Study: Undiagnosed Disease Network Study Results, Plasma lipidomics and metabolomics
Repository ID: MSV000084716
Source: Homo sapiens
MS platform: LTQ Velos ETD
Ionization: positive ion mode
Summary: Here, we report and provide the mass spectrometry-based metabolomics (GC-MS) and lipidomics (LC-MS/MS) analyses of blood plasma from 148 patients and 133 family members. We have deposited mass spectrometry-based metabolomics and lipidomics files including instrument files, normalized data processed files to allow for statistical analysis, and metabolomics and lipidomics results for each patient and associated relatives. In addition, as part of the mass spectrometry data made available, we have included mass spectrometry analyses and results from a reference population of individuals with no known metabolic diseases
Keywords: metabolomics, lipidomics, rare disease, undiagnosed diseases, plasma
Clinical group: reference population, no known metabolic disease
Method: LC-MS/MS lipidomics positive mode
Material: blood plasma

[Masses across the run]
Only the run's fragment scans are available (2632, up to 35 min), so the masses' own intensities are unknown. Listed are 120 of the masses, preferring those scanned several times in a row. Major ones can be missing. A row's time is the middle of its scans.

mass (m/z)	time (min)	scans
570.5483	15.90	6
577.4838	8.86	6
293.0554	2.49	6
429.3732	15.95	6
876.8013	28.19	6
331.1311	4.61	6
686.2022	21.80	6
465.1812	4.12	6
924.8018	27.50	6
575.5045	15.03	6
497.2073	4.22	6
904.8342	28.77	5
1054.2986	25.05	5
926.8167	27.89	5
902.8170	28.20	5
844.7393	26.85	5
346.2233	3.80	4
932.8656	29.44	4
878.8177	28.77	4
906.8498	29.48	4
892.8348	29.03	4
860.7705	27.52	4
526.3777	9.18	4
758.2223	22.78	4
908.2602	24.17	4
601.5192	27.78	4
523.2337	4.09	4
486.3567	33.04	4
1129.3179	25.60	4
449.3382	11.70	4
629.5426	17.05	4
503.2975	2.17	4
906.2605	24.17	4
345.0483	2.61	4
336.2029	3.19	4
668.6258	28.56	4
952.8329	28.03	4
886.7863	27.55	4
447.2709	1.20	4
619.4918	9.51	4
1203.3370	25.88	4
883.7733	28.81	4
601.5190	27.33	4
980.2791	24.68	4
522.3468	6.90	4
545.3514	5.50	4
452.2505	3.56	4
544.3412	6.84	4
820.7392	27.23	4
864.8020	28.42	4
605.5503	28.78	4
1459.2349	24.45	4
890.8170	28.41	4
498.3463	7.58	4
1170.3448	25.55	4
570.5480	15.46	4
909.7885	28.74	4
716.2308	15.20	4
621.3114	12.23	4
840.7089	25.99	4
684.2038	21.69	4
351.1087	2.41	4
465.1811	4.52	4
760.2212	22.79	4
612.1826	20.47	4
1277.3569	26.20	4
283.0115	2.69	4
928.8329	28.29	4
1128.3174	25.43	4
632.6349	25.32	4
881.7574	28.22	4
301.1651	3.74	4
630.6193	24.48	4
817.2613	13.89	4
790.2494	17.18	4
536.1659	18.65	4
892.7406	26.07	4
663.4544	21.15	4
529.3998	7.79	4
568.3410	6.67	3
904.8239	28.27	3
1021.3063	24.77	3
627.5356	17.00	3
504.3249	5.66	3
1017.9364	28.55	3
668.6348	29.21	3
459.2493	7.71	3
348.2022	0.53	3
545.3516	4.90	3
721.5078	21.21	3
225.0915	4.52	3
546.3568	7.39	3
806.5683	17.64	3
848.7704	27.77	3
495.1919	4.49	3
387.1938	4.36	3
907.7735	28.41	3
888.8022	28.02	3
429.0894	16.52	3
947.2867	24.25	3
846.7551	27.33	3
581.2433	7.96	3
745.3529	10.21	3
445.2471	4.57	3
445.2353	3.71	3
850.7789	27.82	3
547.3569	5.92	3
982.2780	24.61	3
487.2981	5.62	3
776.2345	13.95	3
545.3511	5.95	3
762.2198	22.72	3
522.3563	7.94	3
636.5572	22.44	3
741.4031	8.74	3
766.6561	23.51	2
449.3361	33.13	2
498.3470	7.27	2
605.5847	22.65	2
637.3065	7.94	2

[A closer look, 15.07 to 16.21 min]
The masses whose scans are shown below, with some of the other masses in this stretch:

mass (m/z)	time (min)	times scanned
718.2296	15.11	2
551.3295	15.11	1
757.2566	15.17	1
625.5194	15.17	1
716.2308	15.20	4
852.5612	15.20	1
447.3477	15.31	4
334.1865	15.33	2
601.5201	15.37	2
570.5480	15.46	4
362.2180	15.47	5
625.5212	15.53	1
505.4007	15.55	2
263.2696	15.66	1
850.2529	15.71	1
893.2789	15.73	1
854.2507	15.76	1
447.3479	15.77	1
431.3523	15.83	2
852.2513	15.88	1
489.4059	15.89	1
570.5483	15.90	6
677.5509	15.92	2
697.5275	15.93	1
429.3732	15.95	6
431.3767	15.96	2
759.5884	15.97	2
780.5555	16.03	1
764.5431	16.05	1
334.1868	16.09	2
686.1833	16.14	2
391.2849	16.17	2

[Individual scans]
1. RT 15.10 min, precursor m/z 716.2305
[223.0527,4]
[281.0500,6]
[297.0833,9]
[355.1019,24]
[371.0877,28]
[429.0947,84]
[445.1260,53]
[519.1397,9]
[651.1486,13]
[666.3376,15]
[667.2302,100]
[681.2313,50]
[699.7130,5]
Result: Reads as siloxane background ion. A better scan would help confirm this. (p = 0.93)

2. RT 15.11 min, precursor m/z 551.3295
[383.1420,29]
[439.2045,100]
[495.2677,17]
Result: [M+H]+ of C34H47O4P; best candidate, uncertain: bis(2,4-ditert-butylphenyl) phenyl phosphate, CC(C)(C)c1ccc(OP(=O)(Oc2ccccc2)Oc2ccc(C(C)(C)C)cc2C(C)(C)C)c(C(C)(C)C)c1. (p = 0.55). Likely class: Organic phosphoric acids and derivatives.
Annotated peaks:
- m/z 383.1420 C22H24O4P+
- m/z 439.2045 C26H32O4P+
- m/z 495.2677 C30H40O4P+ (C4H8 lost)
Possible structures for C34H47O4P [M+H]+ (probability):
- 0.55 bis(2,4-ditert-butylphenyl) phenyl phosphate, CC(C)(C)c1ccc(OP(=O)(Oc2ccccc2)Oc2ccc(C(C)(C)C)cc2C(C)(C)C)c(C(C)(C)C)c1
- 0.45 none of these

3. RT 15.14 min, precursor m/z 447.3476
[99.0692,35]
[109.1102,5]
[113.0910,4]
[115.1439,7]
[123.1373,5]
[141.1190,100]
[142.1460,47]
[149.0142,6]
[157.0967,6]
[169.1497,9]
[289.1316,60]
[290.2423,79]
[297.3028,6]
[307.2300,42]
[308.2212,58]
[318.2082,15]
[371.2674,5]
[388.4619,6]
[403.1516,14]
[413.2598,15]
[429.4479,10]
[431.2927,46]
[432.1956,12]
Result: Tentative composition C28H47O4+. A better scan would help confirm this. Much of the strong signal is not assigned to this ion.

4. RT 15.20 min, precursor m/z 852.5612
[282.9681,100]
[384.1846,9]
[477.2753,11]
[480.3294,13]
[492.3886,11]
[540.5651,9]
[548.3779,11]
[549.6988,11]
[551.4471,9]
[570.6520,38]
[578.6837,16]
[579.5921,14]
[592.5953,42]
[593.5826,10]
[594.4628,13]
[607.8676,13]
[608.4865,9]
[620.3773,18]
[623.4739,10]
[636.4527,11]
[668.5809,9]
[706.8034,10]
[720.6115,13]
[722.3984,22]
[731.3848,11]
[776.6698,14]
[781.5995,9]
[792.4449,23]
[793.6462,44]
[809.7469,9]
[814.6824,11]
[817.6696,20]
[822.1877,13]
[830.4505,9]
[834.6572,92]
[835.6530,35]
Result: Tentative composition C43H83NO13P+. Another ion of the same compound would help confirm this.

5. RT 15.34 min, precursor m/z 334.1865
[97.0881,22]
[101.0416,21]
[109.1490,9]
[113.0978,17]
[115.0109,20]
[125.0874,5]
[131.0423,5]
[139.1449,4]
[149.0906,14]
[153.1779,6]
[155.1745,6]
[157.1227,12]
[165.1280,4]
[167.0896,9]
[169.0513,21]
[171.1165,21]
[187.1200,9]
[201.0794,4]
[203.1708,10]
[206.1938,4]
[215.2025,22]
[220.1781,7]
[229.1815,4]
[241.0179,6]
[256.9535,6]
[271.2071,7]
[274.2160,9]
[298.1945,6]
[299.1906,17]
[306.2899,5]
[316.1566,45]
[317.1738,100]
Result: Small ions: 157.1227 C9H17O2+.

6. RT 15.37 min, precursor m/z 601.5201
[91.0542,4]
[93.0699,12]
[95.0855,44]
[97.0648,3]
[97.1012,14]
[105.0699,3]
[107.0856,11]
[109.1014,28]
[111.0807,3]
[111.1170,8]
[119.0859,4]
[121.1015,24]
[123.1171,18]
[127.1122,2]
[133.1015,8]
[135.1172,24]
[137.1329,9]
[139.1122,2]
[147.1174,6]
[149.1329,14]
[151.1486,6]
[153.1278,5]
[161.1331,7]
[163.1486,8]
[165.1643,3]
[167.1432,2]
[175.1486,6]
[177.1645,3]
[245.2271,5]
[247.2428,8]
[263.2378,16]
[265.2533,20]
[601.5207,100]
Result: Ion C39H69O4+, likely [M+H-H2O]+ of C39H70O5; structure open. (p = 0.84).
Annotated peaks:
- m/z 91.0542 C7H7+
- m/z 93.0699 C7H9+
- m/z 95.0855 C7H11+
- m/z 97.0648 C6H9O+
- m/z 97.1012 C7H13+
- m/z 105.0699 C8H9+
- m/z 107.0856 C8H11+
- m/z 109.1014 C8H13+
- m/z 111.0807 C7H11O+
- m/z 111.1170 C8H15+
- m/z 119.0859 C9H11+
- m/z 121.1015 C9H13+
- m/z 123.1171 C9H15+
- m/z 127.1122 C8H15O+
- m/z 133.1015 C10H13+
- m/z 135.1172 C10H15+
- m/z 137.1329 C10H17+
- m/z 139.1122 C9H15O+
- m/z 147.1174 C11H15+
- m/z 149.1329 C11H17+
- m/z 151.1486 C11H19+
- m/z 153.1278 C10H17O+
- m/z 161.1331 C12H17+
- m/z 163.1486 C12H19+
- m/z 165.1643 C12H21+
- m/z 167.1432 C11H19O+
- m/z 175.1486 C13H19+
- m/z 177.1645 C13H21+
- m/z 245.2271 C18H29+
- m/z 247.2428 C18H31+
- m/z 263.2378 C18H31O+
- m/z 265.2533 C18H33O+
- m/z 601.5207 C39H69O4+ (precursor)

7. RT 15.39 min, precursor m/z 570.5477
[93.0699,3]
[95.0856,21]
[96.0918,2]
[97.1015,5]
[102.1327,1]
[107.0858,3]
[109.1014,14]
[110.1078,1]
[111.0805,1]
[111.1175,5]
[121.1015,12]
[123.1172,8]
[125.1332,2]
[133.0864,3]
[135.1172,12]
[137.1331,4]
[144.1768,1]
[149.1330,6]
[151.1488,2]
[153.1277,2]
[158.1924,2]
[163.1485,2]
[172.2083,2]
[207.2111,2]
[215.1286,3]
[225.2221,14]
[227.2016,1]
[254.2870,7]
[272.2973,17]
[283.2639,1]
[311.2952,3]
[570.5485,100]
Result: Small ions: 163.1485 C12H19+, 153.1277 C10H17O+, 151.1488 C11H19+, 149.1330 C11H17+, 137.1331 C10H17+, 135.1172 C10H15+, 133.0864 C6H13O3+, 125.1332 C9H17+, 123.1172 C9H15+, 121.1015 C9H13+, 111.1175 C8H15+, 109.1014 C8H13+, 107.0858 C8H11+, 97.1015 C7H13+, 95.0856 C7H11+, 93.0699 C7H9+.

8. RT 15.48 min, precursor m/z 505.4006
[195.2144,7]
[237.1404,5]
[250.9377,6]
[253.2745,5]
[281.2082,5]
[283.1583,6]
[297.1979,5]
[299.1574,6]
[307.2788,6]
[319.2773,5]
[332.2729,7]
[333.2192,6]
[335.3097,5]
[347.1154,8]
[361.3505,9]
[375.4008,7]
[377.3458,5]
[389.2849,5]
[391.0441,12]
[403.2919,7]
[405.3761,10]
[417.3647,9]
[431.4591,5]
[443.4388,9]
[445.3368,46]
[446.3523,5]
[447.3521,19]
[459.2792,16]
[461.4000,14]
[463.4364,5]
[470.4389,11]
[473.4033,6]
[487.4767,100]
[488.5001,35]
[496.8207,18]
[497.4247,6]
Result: Tentative composition C30H53N2O4+. A better scan would help confirm this. Much of the strong signal is not assigned to this ion.

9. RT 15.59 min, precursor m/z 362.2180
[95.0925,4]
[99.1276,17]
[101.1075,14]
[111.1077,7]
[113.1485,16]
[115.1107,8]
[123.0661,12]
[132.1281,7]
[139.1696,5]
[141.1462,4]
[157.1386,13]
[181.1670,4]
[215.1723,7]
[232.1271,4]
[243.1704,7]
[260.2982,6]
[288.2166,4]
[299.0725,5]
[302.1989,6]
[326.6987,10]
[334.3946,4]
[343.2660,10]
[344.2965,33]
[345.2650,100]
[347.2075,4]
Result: The ion is C17H32NO7+. A better scan would help confirm this. Much of the strong signal is not assigned to this ion.

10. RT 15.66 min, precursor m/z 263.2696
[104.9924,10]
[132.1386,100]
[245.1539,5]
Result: Tentative composition C14H35N2O2+. (p = 0.74).
Annotated peaks:
- m/z 132.1386 C7H18NO+

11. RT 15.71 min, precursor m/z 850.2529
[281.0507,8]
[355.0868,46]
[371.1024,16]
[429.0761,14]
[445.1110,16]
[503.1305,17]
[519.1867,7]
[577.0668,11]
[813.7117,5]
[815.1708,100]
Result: Reads as siloxane background ion. A better scan would help confirm this. (p = 0.93)

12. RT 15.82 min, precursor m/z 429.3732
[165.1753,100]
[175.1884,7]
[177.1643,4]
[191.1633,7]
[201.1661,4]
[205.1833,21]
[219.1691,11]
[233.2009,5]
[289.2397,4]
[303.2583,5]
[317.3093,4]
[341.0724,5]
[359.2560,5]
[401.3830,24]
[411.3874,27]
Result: The ion is C29H49O2+. A better scan would help confirm this. Much of the strong signal is not assigned to this ion.

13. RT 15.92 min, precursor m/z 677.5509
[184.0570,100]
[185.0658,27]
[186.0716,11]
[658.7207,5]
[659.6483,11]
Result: Tentative composition C37H76N2O6P+. What was isolated is the M+2 isotope of that ion.

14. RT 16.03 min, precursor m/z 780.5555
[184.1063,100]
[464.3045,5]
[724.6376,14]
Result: Tentative composition C44H79NO8P+. Much of the strong signal is not assigned to this ion.

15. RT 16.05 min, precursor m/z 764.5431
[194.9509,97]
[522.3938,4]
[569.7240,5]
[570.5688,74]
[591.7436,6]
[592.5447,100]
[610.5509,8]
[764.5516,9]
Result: Tentative composition C40H79NO10P+. A better scan would help confirm this.

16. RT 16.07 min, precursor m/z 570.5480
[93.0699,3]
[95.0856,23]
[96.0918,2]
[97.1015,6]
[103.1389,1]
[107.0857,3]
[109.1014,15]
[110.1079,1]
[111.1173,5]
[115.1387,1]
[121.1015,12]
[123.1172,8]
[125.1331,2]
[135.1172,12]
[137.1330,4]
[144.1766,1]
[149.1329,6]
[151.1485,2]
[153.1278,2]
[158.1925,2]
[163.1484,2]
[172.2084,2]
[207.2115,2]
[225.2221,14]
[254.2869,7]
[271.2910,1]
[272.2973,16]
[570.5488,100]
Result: Small ions: 163.1484 C12H19+, 153.1278 C10H17O+, 151.1485 C11H19+, 149.1329 C11H17+, 137.1330 C10H17+, 135.1172 C10H15+, 125.1331 C9H17+, 123.1172 C9H15+, 121.1015 C9H13+, 111.1173 C8H15+, 109.1014 C8H13+, 107.0857 C8H11+, 97.1015 C7H13+, 95.0856 C7H11+, 93.0699 C7H9+.

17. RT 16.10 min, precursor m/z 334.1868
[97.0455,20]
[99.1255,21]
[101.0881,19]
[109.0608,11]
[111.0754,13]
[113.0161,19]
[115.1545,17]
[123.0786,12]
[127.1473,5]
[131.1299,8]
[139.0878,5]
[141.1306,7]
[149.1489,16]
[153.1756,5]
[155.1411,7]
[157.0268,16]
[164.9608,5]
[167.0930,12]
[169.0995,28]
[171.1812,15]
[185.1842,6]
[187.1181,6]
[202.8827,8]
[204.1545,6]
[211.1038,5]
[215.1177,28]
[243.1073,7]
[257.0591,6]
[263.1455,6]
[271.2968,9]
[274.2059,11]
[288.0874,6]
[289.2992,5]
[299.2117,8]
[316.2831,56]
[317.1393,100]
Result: Small ions: 167.0930 C7H11N4O+, 131.1299 C5H15N4+.

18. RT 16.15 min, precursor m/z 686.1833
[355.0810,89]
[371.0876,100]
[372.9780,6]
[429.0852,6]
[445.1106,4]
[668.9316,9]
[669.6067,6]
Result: Reads as siloxane background ion. A better scan would help confirm this. (p = 0.93)

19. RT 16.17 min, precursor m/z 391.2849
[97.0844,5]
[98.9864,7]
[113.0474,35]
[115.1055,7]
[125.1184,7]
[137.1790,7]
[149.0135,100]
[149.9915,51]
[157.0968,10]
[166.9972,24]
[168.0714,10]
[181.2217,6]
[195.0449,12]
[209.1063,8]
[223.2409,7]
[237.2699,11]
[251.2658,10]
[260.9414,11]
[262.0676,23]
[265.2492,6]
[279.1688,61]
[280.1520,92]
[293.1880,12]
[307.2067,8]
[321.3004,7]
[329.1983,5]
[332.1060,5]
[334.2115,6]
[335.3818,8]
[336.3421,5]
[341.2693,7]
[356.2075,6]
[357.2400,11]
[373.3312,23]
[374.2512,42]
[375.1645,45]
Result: The ion is C24H39O4+. A better scan would help confirm this. Much of the strong signal is not assigned to this ion.

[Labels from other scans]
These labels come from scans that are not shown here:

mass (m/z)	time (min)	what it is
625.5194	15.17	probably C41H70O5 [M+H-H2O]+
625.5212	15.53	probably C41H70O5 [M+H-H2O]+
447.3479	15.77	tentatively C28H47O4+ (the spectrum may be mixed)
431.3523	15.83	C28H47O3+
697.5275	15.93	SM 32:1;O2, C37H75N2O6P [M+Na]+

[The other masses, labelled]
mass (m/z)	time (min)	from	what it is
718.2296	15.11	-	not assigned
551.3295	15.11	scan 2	tentatively bis(2,4-ditert-butylphenyl) phenyl phosphate, C34H47O4P [M+H]+, usually a lab contaminant
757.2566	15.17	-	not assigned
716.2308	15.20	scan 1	probably a siloxane background ion
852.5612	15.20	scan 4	tentatively C43H83NO13P+
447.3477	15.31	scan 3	tentatively C28H47O4+ (the spectrum may be mixed)
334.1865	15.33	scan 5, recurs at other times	not assigned (perhaps background, or a peak's tail)
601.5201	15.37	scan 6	probably C39H70O5 [M+H-H2O]+
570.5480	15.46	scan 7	not assigned
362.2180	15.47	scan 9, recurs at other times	probably C17H32NO7+ (the spectrum may be mixed) (perhaps background, or a peak's tail)
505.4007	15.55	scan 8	tentatively C30H53N2O4+ (the spectrum may be mixed)
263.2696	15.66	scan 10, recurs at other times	tentatively C14H35N2O2+ (perhaps background, or a peak's tail)
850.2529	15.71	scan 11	probably a siloxane background ion
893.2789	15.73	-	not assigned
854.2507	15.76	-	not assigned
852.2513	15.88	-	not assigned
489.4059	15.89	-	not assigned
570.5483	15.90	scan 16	not assigned
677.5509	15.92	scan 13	perhaps an isotope peak of C37H76N2O6P+
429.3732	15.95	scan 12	probably C29H49O2+ (the spectrum may be mixed)
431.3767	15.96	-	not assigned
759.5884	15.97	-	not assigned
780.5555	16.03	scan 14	tentatively C44H79NO8P+ (the spectrum may be mixed)
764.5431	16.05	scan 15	tentatively C40H79NO10P+
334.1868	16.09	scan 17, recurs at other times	not assigned (perhaps background, or a peak's tail)
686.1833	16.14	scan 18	probably a siloxane background ion
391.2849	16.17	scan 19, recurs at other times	probably C24H39O4+ (the spectrum may be mixed) (perhaps background, or a peak's tail)